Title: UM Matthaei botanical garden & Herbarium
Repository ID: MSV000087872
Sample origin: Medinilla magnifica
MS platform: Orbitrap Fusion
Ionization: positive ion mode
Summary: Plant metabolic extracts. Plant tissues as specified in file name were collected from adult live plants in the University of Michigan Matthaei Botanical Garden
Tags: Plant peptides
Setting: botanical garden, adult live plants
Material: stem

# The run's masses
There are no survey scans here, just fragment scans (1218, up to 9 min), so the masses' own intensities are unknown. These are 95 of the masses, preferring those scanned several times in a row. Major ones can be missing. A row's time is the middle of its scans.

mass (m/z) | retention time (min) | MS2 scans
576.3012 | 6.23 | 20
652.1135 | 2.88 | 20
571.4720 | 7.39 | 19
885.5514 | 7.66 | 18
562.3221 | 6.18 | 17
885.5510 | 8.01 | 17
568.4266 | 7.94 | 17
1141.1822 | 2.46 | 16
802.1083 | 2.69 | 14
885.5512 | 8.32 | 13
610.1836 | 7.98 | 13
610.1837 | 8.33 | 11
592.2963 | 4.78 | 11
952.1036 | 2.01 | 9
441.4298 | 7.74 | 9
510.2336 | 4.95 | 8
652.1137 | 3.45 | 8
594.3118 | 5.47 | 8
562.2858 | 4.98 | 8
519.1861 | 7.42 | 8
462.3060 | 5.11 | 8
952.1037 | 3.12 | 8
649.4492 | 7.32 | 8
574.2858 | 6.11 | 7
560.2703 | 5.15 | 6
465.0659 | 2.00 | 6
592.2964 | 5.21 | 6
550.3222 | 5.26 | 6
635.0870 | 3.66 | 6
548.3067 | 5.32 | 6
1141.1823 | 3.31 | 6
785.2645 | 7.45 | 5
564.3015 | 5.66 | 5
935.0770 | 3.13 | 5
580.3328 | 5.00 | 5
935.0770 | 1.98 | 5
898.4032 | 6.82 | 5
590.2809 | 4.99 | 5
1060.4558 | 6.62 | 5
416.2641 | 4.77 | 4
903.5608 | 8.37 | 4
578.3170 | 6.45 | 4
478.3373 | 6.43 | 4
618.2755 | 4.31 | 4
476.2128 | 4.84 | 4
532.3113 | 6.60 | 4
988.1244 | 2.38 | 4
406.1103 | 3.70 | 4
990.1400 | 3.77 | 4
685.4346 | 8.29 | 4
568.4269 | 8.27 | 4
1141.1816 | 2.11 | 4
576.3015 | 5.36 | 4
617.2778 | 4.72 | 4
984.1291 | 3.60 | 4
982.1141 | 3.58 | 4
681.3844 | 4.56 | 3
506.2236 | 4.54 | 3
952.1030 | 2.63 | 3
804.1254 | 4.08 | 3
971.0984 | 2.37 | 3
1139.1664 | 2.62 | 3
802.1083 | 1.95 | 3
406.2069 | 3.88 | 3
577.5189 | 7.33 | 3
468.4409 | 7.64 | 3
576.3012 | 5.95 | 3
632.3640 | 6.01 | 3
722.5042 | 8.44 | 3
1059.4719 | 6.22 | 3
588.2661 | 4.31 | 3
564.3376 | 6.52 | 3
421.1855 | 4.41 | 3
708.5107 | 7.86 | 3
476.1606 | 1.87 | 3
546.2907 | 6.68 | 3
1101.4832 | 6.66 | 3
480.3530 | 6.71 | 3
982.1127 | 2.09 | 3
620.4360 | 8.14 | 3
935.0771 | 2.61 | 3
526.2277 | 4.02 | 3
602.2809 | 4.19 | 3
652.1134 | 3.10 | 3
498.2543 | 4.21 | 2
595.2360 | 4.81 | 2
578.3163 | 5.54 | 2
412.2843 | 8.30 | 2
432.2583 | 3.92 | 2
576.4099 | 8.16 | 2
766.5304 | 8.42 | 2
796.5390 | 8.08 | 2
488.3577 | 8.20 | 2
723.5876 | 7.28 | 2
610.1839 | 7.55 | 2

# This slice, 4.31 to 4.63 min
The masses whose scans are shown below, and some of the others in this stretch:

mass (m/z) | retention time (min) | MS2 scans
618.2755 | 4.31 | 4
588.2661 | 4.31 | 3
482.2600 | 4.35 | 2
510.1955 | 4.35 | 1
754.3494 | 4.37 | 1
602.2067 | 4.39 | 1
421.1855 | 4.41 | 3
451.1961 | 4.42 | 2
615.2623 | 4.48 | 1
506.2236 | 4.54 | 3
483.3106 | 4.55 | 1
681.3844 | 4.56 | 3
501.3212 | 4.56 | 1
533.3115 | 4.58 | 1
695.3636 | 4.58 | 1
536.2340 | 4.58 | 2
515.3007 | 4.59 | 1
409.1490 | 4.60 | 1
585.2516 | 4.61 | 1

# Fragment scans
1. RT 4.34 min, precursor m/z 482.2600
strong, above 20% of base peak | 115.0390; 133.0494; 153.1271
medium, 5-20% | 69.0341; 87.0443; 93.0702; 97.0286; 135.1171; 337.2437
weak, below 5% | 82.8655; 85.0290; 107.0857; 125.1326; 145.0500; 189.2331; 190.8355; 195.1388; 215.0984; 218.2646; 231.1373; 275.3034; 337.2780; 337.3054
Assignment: Likely formula C21H36O11 ([M+NH4]+, ion C21H40NO11+). Confidence 0.95.
Ranked candidates for C21H36O11 [M+NH4]+: 0.13 C=CC1(C)CCC(C(C)(C)OC2OC(COC3OCC(O)(CO)C3O)C(O)C(O)C2O)O1; 0.04 CC1(C)C2CCC(O)(COC3OC(COC4OCC(O)(CO)C4O)C(O)C(O)C3O)C1C2; 0.04 CC1(C)OC2(C)CCC1CC2OC1OC(COC2OCC(O)(CO)C2O)C(O)C(O)C1O; 0.04 Linalool oxide D 3-[apiosyl-(1->6)-glucoside], C=CC1(C)CCC(OC2OC(COC3OCC(O)(CO)C3O)C(O)C(O)C2O)C(C)(C)O1; 0.75 none of these
Fragment ions: 69.0341 = C4H5O+; 87.0443 = C4H7O2+; 93.0702 = C7H9+; 97.0286 = C5H5O2+; 107.0857 = C8H11+; 115.0390 = C5H7O3+; 125.1326 = C9H17+; 133.0494 = C5H9O4+; 135.1171 = C10H15+; 145.0500 = C6H9O4+; 153.1271 = C10H17O+

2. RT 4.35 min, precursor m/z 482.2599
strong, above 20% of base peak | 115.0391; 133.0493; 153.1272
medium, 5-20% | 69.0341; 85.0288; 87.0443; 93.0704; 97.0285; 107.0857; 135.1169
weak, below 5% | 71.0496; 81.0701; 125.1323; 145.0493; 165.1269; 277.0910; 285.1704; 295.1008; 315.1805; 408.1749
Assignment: Likely formula C21H36O11 ([M+NH4]+, ion C21H40NO11+). Confidence 0.97.
Ranked candidates for C21H36O11 [M+NH4]+: 0.13 C=CC1(C)CCC(C(C)(C)OC2OC(COC3OCC(O)(CO)C3O)C(O)C(O)C2O)O1; 0.04 CC1(C)C2CCC(O)(COC3OC(COC4OCC(O)(CO)C4O)C(O)C(O)C3O)C1C2; 0.04 CC1(C)OC2(C)CCC1CC2OC1OC(COC2OCC(O)(CO)C2O)C(O)C(O)C1O; 0.04 Linalool oxide D 3-[apiosyl-(1->6)-glucoside], C=CC1(C)CCC(OC2OC(COC3OCC(O)(CO)C3O)C(O)C(O)C2O)C(C)(C)O1; 0.75 none of these
Fragment ions: 69.0341 = C4H5O+; 71.0496 = C4H7O+; 85.0288 = C4H5O2+; 87.0443 = C4H7O2+; 93.0704 = C7H9+; 97.0285 = C5H5O2+; 107.0857 = C8H11+; 115.0391 = C5H7O3+; 125.1323 = C9H17+; 133.0493 = C5H9O4+; 135.1169 = C10H15+; 145.0493 = C6H9O4+; 153.1272 = C10H17O+

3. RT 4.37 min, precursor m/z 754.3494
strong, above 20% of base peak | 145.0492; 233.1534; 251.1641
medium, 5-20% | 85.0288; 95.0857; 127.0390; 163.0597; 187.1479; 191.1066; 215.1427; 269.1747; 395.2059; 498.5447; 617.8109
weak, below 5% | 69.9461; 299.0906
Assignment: Best ion formula, uncertain: C33H56NO18+. Confidence 0.61.
Fragment ions: 85.0288 = C4H5O2+; 95.0857 = C7H11+; 127.0390 = C6H7O3+; 145.0492 = C6H9O4+; 163.0597 = C6H11O5+; 187.1479 = C14H19+; 191.1066 = C12H15O2+; 215.1427 = C15H19O+; 233.1534 = C15H21O2+; 251.1641 = C15H23O3+; 269.1747 = C15H25O4+; 299.0906 = C17H15O5+; 395.2059 = C21H31O7+

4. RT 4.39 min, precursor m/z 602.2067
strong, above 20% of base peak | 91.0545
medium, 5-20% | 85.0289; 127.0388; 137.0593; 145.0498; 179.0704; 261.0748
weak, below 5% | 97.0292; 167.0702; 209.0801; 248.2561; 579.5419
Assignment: Likely formula C26H32O15 ([M+NH4]+, ion C26H36NO15+). Confidence 0.96.
Fragment ions: 85.0289 = C4H5O2+; 91.0545 = C7H7+; 127.0388 = C6H7O3+; 137.0593 = C8H9O2+; 145.0498 = C6H9O4+; 167.0702 = C9H11O3+; 179.0704 = C10H11O3+; 261.0748 = C14H13O5+

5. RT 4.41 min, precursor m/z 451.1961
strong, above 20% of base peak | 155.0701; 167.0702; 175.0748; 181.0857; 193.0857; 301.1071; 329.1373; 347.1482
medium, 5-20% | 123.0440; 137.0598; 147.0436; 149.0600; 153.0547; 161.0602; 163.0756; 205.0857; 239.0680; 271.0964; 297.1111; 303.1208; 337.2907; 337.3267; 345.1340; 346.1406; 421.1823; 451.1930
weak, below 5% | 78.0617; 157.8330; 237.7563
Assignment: Likely formula C23H30O9 ([M+H]+, ion C23H31O9+). Confidence 0.91.
Fragment ions: 123.0440 = C7H7O2+; 137.0598 = C8H9O2+; 147.0436 = C9H7O2+; 149.0600 = C9H9O2+; 153.0547 = C8H9O3+; 155.0701 = C8H11O3+; 161.0602 = C10H9O2+; 163.0756 = C10H11O2+; 167.0702 = C9H11O3+; 175.0748 = C11H11O2+; 181.0857 = C10H13O3+; 193.0857 = C11H13O3+; 205.0857 = C12H13O3+; 271.0964 = C16H15O4+ (loss of C7H16O5); 301.1071 = C17H17O5+ (loss of C6H14O4); 329.1373 = C19H21O5+ (loss of C4H10O4); 345.1340 = C19H21O6+ (loss of C4H10O3); 346.1406 = C19H22O6+•; 347.1482 = C19H23O6+ (loss of C4H8O3); 451.1930 = C23H31O9+ precursor

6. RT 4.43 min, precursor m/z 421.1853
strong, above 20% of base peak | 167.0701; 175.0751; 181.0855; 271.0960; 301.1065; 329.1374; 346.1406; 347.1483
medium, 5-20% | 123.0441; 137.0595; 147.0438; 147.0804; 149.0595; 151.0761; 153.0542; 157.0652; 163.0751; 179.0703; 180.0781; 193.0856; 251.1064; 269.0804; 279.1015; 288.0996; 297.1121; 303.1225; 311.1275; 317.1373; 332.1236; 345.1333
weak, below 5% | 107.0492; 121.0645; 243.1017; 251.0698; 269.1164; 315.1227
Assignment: Likely formula C22H28O8 ([M+H]+, ion C22H29O8+). Confidence 0.84.
Fragment ions: 107.0492 = C7H7O+; 121.0645 = C8H9O+; 123.0441 = C7H7O2+; 137.0595 = C8H9O2+; 147.0438 = C9H7O2+; 147.0804 = C10H11O+; 149.0595 = C9H9O2+; 151.0761 = C9H11O2+; 153.0542 = C8H9O3+; 157.0652 = C11H9O+; 163.0751 = C10H11O2+; 167.0701 = C9H11O3+; 175.0751 = C11H11O2+; 179.0703 = C10H11O3+; 181.0855 = C10H13O3+; 193.0856 = C11H13O3+; 243.1017 = C15H15O3+ (loss of C7H14O5); 269.1164 = C17H17O3+ (loss of C5H12O5); 271.0960 = C16H15O4+ (loss of C6H14O4); 301.1065 = C17H17O5+ (loss of C5H12O3); 303.1225 = C17H19O5+ (loss of C5H10O3); 311.1275 = C19H19O4+; 315.1227 = C18H19O5+ (loss of C4H10O3); 317.1373 = C18H21O5+ (loss of C4H8O3); 329.1374 = C19H21O5+ (loss of C3H8O3); 345.1333 = C19H21O6+ (loss of C3H8O2); 346.1406 = C19H22O6+•; 347.1483 = C19H23O6+ (loss of C3H6O2)

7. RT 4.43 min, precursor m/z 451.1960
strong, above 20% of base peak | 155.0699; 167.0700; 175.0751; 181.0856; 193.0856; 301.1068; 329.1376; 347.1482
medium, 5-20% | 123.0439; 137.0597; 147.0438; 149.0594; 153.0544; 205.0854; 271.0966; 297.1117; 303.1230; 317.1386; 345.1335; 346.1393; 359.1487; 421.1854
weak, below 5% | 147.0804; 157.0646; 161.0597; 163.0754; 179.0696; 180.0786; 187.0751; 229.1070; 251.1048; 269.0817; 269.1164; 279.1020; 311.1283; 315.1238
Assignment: Likely formula C23H30O9 ([M+H]+, ion C23H31O9+). Confidence 0.91.
Fragment ions: 123.0439 = C7H7O2+; 137.0597 = C8H9O2+; 147.0438 = C9H7O2+; 149.0594 = C9H9O2+; 153.0544 = C8H9O3+; 155.0699 = C8H11O3+; 161.0597 = C10H9O2+; 167.0700 = C9H11O3+; 175.0751 = C11H11O2+; 179.0696 = C10H11O3+; 181.0856 = C10H13O3+; 193.0856 = C11H13O3+; 205.0854 = C12H13O3+; 229.1070 = C11H17O5+; 271.0966 = C16H15O4+ (loss of C7H16O5); 301.1068 = C17H17O5+ (loss of C6H14O4); 303.1230 = C17H19O5+ (loss of C6H12O4); 315.1238 = C18H19O5+ (loss of C5H12O4); 317.1386 = C18H21O5+ (loss of C5H10O4); 329.1376 = C19H21O5+ (loss of C4H10O4); 345.1335 = C19H21O6+ (loss of C4H10O3); 347.1482 = C19H23O6+ (loss of C4H8O3); 359.1487 = C20H23O6+ (loss of C3H8O3); 421.1854 = C22H29O8+ (loss of CH2O)

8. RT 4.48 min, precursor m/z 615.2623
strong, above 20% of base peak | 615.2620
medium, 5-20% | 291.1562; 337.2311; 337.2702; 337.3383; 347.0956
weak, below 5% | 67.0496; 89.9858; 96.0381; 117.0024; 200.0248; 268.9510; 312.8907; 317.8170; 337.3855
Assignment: Best ion formula, uncertain: C27H44NaO14+.

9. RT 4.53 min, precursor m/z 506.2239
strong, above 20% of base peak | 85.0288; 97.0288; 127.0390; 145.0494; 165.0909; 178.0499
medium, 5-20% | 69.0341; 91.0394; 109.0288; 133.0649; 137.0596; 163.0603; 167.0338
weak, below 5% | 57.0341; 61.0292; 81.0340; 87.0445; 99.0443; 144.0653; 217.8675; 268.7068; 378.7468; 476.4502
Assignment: Composition C22H36NO12+; not identified further. Confidence 1.00.
Fragment ions: 69.0341 = C4H5O+; 85.0288 = C4H5O2+; 91.0394 = C3H7O3+; 97.0288 = C5H5O2+; 99.0443 = C5H7O2+; 109.0288 = C6H5O2+; 127.0390 = C6H7O3+; 133.0649 = C9H9O+; 137.0596 = C8H9O2+; 145.0494 = C6H9O4+; 163.0603 = C6H11O5+; 165.0909 = C10H13O2+; 167.0338 = C8H7O4+; 178.0499 = C9H8NO3+

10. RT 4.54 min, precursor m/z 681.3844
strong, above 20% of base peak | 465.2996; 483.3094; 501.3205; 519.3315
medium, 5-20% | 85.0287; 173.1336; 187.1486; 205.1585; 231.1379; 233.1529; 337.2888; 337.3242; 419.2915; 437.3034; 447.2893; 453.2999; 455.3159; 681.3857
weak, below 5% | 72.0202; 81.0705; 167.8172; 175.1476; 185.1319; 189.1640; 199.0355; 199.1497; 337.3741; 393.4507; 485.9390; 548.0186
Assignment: [M+H]+ of C36H56O12; a weak lead is CC1(C)CCC2(C(=O)OC3OC(CO)C(O)C(O)C3O)CCC3(C)C(=CC(=O)C4C5(C)CC(O)C(O)C(C)(CO)C5CCC43C)C2C1O or something close to it. Confidence 0.51.
Ranked candidates for C36H56O12 [M+H]+: 0.28 CC1(C)CCC2(C(=O)OC3OC(CO)C(O)C(O)C3O)CCC3(C)C(=CC(=O)C4C5(C)CC(O)C(O)C(C)(CO)C5CCC43C)C2C1O; 0.04 Suavissimoside R1, CC1CCC2(C(=O)OC3OC(CO)C(O)C(O)C3O)CCC3(C)C(=CCC4C5(C)CC(O)C(O)C(C)(C(=O)O)C5CCC43C)C2C1(C)O; 0.68 none of these
Fragment ions: 85.0287 = C4H5O2+; 173.1336 = C13H17+; 175.1476 = C13H19+; 185.1319 = C14H17+; 187.1486 = C14H19+; 189.1640 = C14H21+; 205.1585 = C14H21O+; 231.1379 = C15H19O2+; 233.1529 = C15H21O2+; 337.2888 = C25H37+; 437.3034 = C29H41O3+; 453.2999 = C29H41O4+; 455.3159 = C29H43O4+; 483.3094 = C30H43O5+ (loss of C6H14O7); 501.3205 = C30H45O6+ (loss of C6H12O6); 519.3315 = C30H47O7+ (loss of C6H10O5); 681.3857 = C36H57O12+ precursor

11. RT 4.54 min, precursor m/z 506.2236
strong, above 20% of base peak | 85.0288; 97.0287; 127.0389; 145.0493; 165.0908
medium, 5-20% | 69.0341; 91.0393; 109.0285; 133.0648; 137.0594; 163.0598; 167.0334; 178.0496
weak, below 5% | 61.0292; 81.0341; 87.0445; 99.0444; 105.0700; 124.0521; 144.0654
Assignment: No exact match. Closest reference: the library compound, C=CCc1ccc(OC2OC(COC3OC(CO)C(O)C(O)C3O)C(O)C(O)C2O)c(O)c1 ([M+NH4]+ 492.2076), shifted by +14.0157 (+CH2). Formula C22H32O12, [M+NH4]+. Likely change: one more CH2 (methylated form or homolog). The scaffold is a hypothesis.
Fragment ions: 61.0292 = C2H5O2+; 69.0341 = C4H5O+; 81.0341 = C5H5O+; 85.0288 = C4H5O2+; 87.0445 = C4H7O2+; 91.0393 = C3H7O3+; 97.0287 = C5H5O2+; 99.0444 = C5H7O2+; 105.0700 = C8H9+; 109.0285 = C6H5O2+; 127.0389 = C6H7O3+; 133.0648 = C9H9O+; 137.0594 = C8H9O2+; 145.0493 = C6H9O4+; 163.0598 = C6H11O5+; 165.0908 = C10H13O2+

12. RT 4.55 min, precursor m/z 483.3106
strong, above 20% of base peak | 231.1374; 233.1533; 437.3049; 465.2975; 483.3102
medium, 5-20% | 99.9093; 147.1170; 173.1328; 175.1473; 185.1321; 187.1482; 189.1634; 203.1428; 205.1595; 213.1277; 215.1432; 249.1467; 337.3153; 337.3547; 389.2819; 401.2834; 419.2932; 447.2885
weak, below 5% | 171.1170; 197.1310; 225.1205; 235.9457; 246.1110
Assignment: Best ion formula, uncertain: C30H43O5+. Another ion of the same compound would help confirm this. Confidence 0.86.
Fragment ions: 147.1170 = C11H15+; 171.1170 = C13H15+; 173.1328 = C13H17+; 185.1321 = C14H17+; 187.1482 = C14H19+; 189.1634 = C14H21+; 203.1428 = C14H19O+; 205.1595 = C14H21O+; 213.1277 = C15H17O+; 215.1432 = C15H19O+; 231.1374 = C15H19O2+; 233.1533 = C15H21O2+; 401.2834 = C29H37O+; 419.2932 = C29H39O2+ (loss of CH2O2 + H2O); 437.3049 = C29H41O3+ (loss of CH2O2); 447.2885 = C30H39O3+ (loss of 2 H2O); 483.3102 = C30H43O5+ precursor

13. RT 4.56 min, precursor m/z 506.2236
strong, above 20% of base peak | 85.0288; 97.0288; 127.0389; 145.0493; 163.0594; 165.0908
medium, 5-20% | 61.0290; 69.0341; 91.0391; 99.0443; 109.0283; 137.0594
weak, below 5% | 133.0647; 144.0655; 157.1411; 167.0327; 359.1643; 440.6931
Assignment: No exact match. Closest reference: a known compound, C=CCc1ccc(OC2OC(COC3OC(CO)C(O)C(O)C3O)C(O)C(O)C2O)c(O)c1 ([M+NH4]+ 492.2076), shifted by +14.0157 (+CH2). So [M+NH4]+ of C22H32O12. Suggests one more CH2 (methylated form or homolog). The scaffold is a hypothesis.
Fragment ions: 61.0290 = C2H5O2+; 69.0341 = C4H5O+; 85.0288 = C4H5O2+; 91.0391 = C3H7O3+; 97.0288 = C5H5O2+; 99.0443 = C5H7O2+; 109.0283 = C6H5O2+; 127.0389 = C6H7O3+; 133.0647 = C9H9O+; 137.0594 = C8H9O2+; 145.0493 = C6H9O4+; 163.0594 = C6H11O5+; 165.0908 = C10H13O2+

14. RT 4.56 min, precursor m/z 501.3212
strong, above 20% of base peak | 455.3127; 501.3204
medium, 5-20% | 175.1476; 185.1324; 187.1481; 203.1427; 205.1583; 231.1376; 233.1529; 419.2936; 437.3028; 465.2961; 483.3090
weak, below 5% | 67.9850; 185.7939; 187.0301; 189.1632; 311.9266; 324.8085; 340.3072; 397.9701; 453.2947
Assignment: Composition C30H45O6+; not identified further. Confidence 0.97.
Fragment ions: 175.1476 = C13H19+; 185.1324 = C14H17+; 187.1481 = C14H19+; 189.1632 = C14H21+; 203.1427 = C14H19O+; 205.1583 = C14H21O+; 231.1376 = C15H19O2+; 233.1529 = C15H21O2+; 419.2936 = C29H39O2+; 483.3090 = C30H43O5+ (loss of H2O); 501.3204 = C30H45O6+ precursor

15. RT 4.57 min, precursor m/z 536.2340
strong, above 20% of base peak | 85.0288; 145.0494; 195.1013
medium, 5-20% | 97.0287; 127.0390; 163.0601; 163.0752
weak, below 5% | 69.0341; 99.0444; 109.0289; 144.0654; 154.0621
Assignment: [M+NH4]+ of C23H34O13; a weak lead is C=CCc1cc(OC)c(OC2OC(COC3OC(CO)C(O)C(O)C3O)C(O)C(O)C2O)c(OC)c1 or something close to it. Confidence 0.52.
Ranked candidates for C23H34O13 [M+NH4]+: 0.23 C=CCc1cc(OC)c(OC2OC(COC3OC(CO)C(O)C(O)C3O)C(O)C(O)C2O)c(OC)c1; 0.77 none of these
Fragment ions: 85.0288 = C4H5O2+; 97.0287 = C5H5O2+; 127.0390 = C6H7O3+; 145.0494 = C6H9O4+; 163.0601 = C6H11O5+; 163.0752 = C10H11O2+; 195.1013 = C11H15O3+

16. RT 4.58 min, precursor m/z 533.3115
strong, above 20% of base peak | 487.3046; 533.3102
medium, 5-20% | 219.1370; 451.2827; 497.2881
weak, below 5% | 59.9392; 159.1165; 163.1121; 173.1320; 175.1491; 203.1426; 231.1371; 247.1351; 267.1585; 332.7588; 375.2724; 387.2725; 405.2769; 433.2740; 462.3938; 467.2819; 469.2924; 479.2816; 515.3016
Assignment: Likely formula C30H44O8 ([M+H]+, ion C30H45O8+). Confidence 0.92.
Ranked candidates for C30H44O8 [M+H]+: 0.17 CC1CCC2(C(=O)O)CCC3(C)C(=CCC4C5(C)CC(=O)OCC(CO)(C(=O)O)C5CCC43C)C2C1(C)O; 0.83 none of these
Fragment ions: 159.1165 = C12H15+; 163.1121 = C11H15O+; 173.1320 = C13H17+; 175.1491 = C13H19+; 203.1426 = C14H19O+; 219.1370 = C14H19O2+; 231.1371 = C15H19O2+; 267.1585 = C15H23O4+; 387.2725 = C21H39O6+ (loss of C9H6O2); 433.2740 = C29H37O3+; 451.2827 = C29H39O4+; 467.2819 = C29H39O5+; 479.2816 = C30H39O5+ (loss of 3 H2O); 487.3046 = C29H43O6+ (loss of CH2O2); 497.2881 = C30H41O6+ (loss of 2 H2O); 515.3016 = C30H43O7+ (loss of H2O); 533.3102 = C30H45O8+ precursor

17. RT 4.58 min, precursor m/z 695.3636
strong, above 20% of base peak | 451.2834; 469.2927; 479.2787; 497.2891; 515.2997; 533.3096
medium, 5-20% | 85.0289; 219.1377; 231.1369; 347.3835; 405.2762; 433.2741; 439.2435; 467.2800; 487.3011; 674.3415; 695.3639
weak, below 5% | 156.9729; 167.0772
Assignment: Likely formula C36H54O13 ([M+H]+, ion C36H55O13+). Confidence 0.75.
Fragment ions: 85.0289 = C4H5O2+; 219.1377 = C14H19O2+; 451.2834 = C29H39O4+; 467.2800 = C29H39O5+; 497.2891 = C30H41O6+ (loss of C6H14O7); 515.2997 = C30H43O7+ (loss of C6H12O6); 533.3096 = C30H45O8+ (loss of C6H10O5); 695.3639 = C36H55O13+ precursor

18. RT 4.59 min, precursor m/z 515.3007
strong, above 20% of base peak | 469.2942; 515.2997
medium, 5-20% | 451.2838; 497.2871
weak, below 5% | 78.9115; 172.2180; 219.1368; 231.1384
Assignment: Elutes with scan 16, and the two masses fit one molecule, C30H44O8, as [M+H]+ there and [M+H-H2O]+ here. So this ion is probably C30H43O7+.
Fragment ions: 231.1384 = C15H19O2+; 451.2838 = C29H39O4+ (loss of CH2O2 + H2O); 469.2942 = C29H41O5+ (loss of CH2O2); 515.2997 = C30H43O7+ precursor

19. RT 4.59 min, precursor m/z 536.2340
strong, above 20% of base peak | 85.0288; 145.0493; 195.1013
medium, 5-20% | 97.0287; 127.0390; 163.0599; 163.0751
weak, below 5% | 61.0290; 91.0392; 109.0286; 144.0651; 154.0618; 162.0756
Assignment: [M+NH4]+ of C23H34O13; a weak lead is C=CCc1cc(OC)c(OC2OC(COC3OC(CO)C(O)C(O)C3O)C(O)C(O)C2O)c(OC)c1 or something close to it. Confidence 0.52.
Ranked candidates for C23H34O13 [M+NH4]+: 0.23 C=CCc1cc(OC)c(OC2OC(COC3OC(CO)C(O)C(O)C3O)C(O)C(O)C2O)c(OC)c1; 0.77 none of these
Fragment ions: 85.0288 = C4H5O2+; 97.0287 = C5H5O2+; 127.0390 = C6H7O3+; 145.0493 = C6H9O4+; 163.0599 = C6H11O5+; 163.0751 = C10H11O2+; 195.1013 = C11H15O3+

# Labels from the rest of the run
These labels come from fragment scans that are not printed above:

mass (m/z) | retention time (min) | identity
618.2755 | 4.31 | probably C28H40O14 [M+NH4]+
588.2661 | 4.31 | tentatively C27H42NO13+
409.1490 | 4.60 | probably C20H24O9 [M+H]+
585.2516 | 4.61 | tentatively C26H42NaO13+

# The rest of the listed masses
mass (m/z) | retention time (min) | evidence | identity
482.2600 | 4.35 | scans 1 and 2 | probably C21H36O11 [M+NH4]+
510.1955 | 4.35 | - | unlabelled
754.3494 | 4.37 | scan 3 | tentatively C33H56NO18+
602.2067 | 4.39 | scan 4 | probably C26H32O15 [M+NH4]+
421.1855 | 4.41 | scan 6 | probably C22H28O8 [M+H]+
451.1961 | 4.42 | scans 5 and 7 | probably C23H30O9 [M+H]+
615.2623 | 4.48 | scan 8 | tentatively C27H44NaO14+
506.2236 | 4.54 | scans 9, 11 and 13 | probably C22H32O12 [M+NH4]+
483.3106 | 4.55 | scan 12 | tentatively C30H43O5+
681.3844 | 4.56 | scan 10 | tentatively CC1(C)CCC2(C(=O)OC3OC(CO)C(O)C(O)C3O)CCC3(C)C(=CC(=O)C4C5(C)CC(O)C(O)C(C)(CO)C5CCC43C)C2C1O or an isomer, C36H56O12 [M+H]+
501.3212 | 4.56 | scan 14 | C30H45O6+
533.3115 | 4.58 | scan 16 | probably C30H44O8 [M+H]+
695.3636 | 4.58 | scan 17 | probably C36H54O13 [M+H]+
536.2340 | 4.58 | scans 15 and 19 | tentatively C=CCc1cc(OC)c(OC2OC(COC3OC(CO)C(O)C(O)C3O)C(O)C(O)C2O)c(OC)c1 or an isomer, C23H34O13 [M+NH4]+
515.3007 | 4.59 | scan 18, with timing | probably [M+H-H2O]+ of the molecule that gives 533.3115 (C30H44O8)

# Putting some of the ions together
- At 4.58 min, 2 masses probably come from one molecule, C30H44O8: 533.3115 [M+H]+ and 515.3007 [M+H-H2O]+.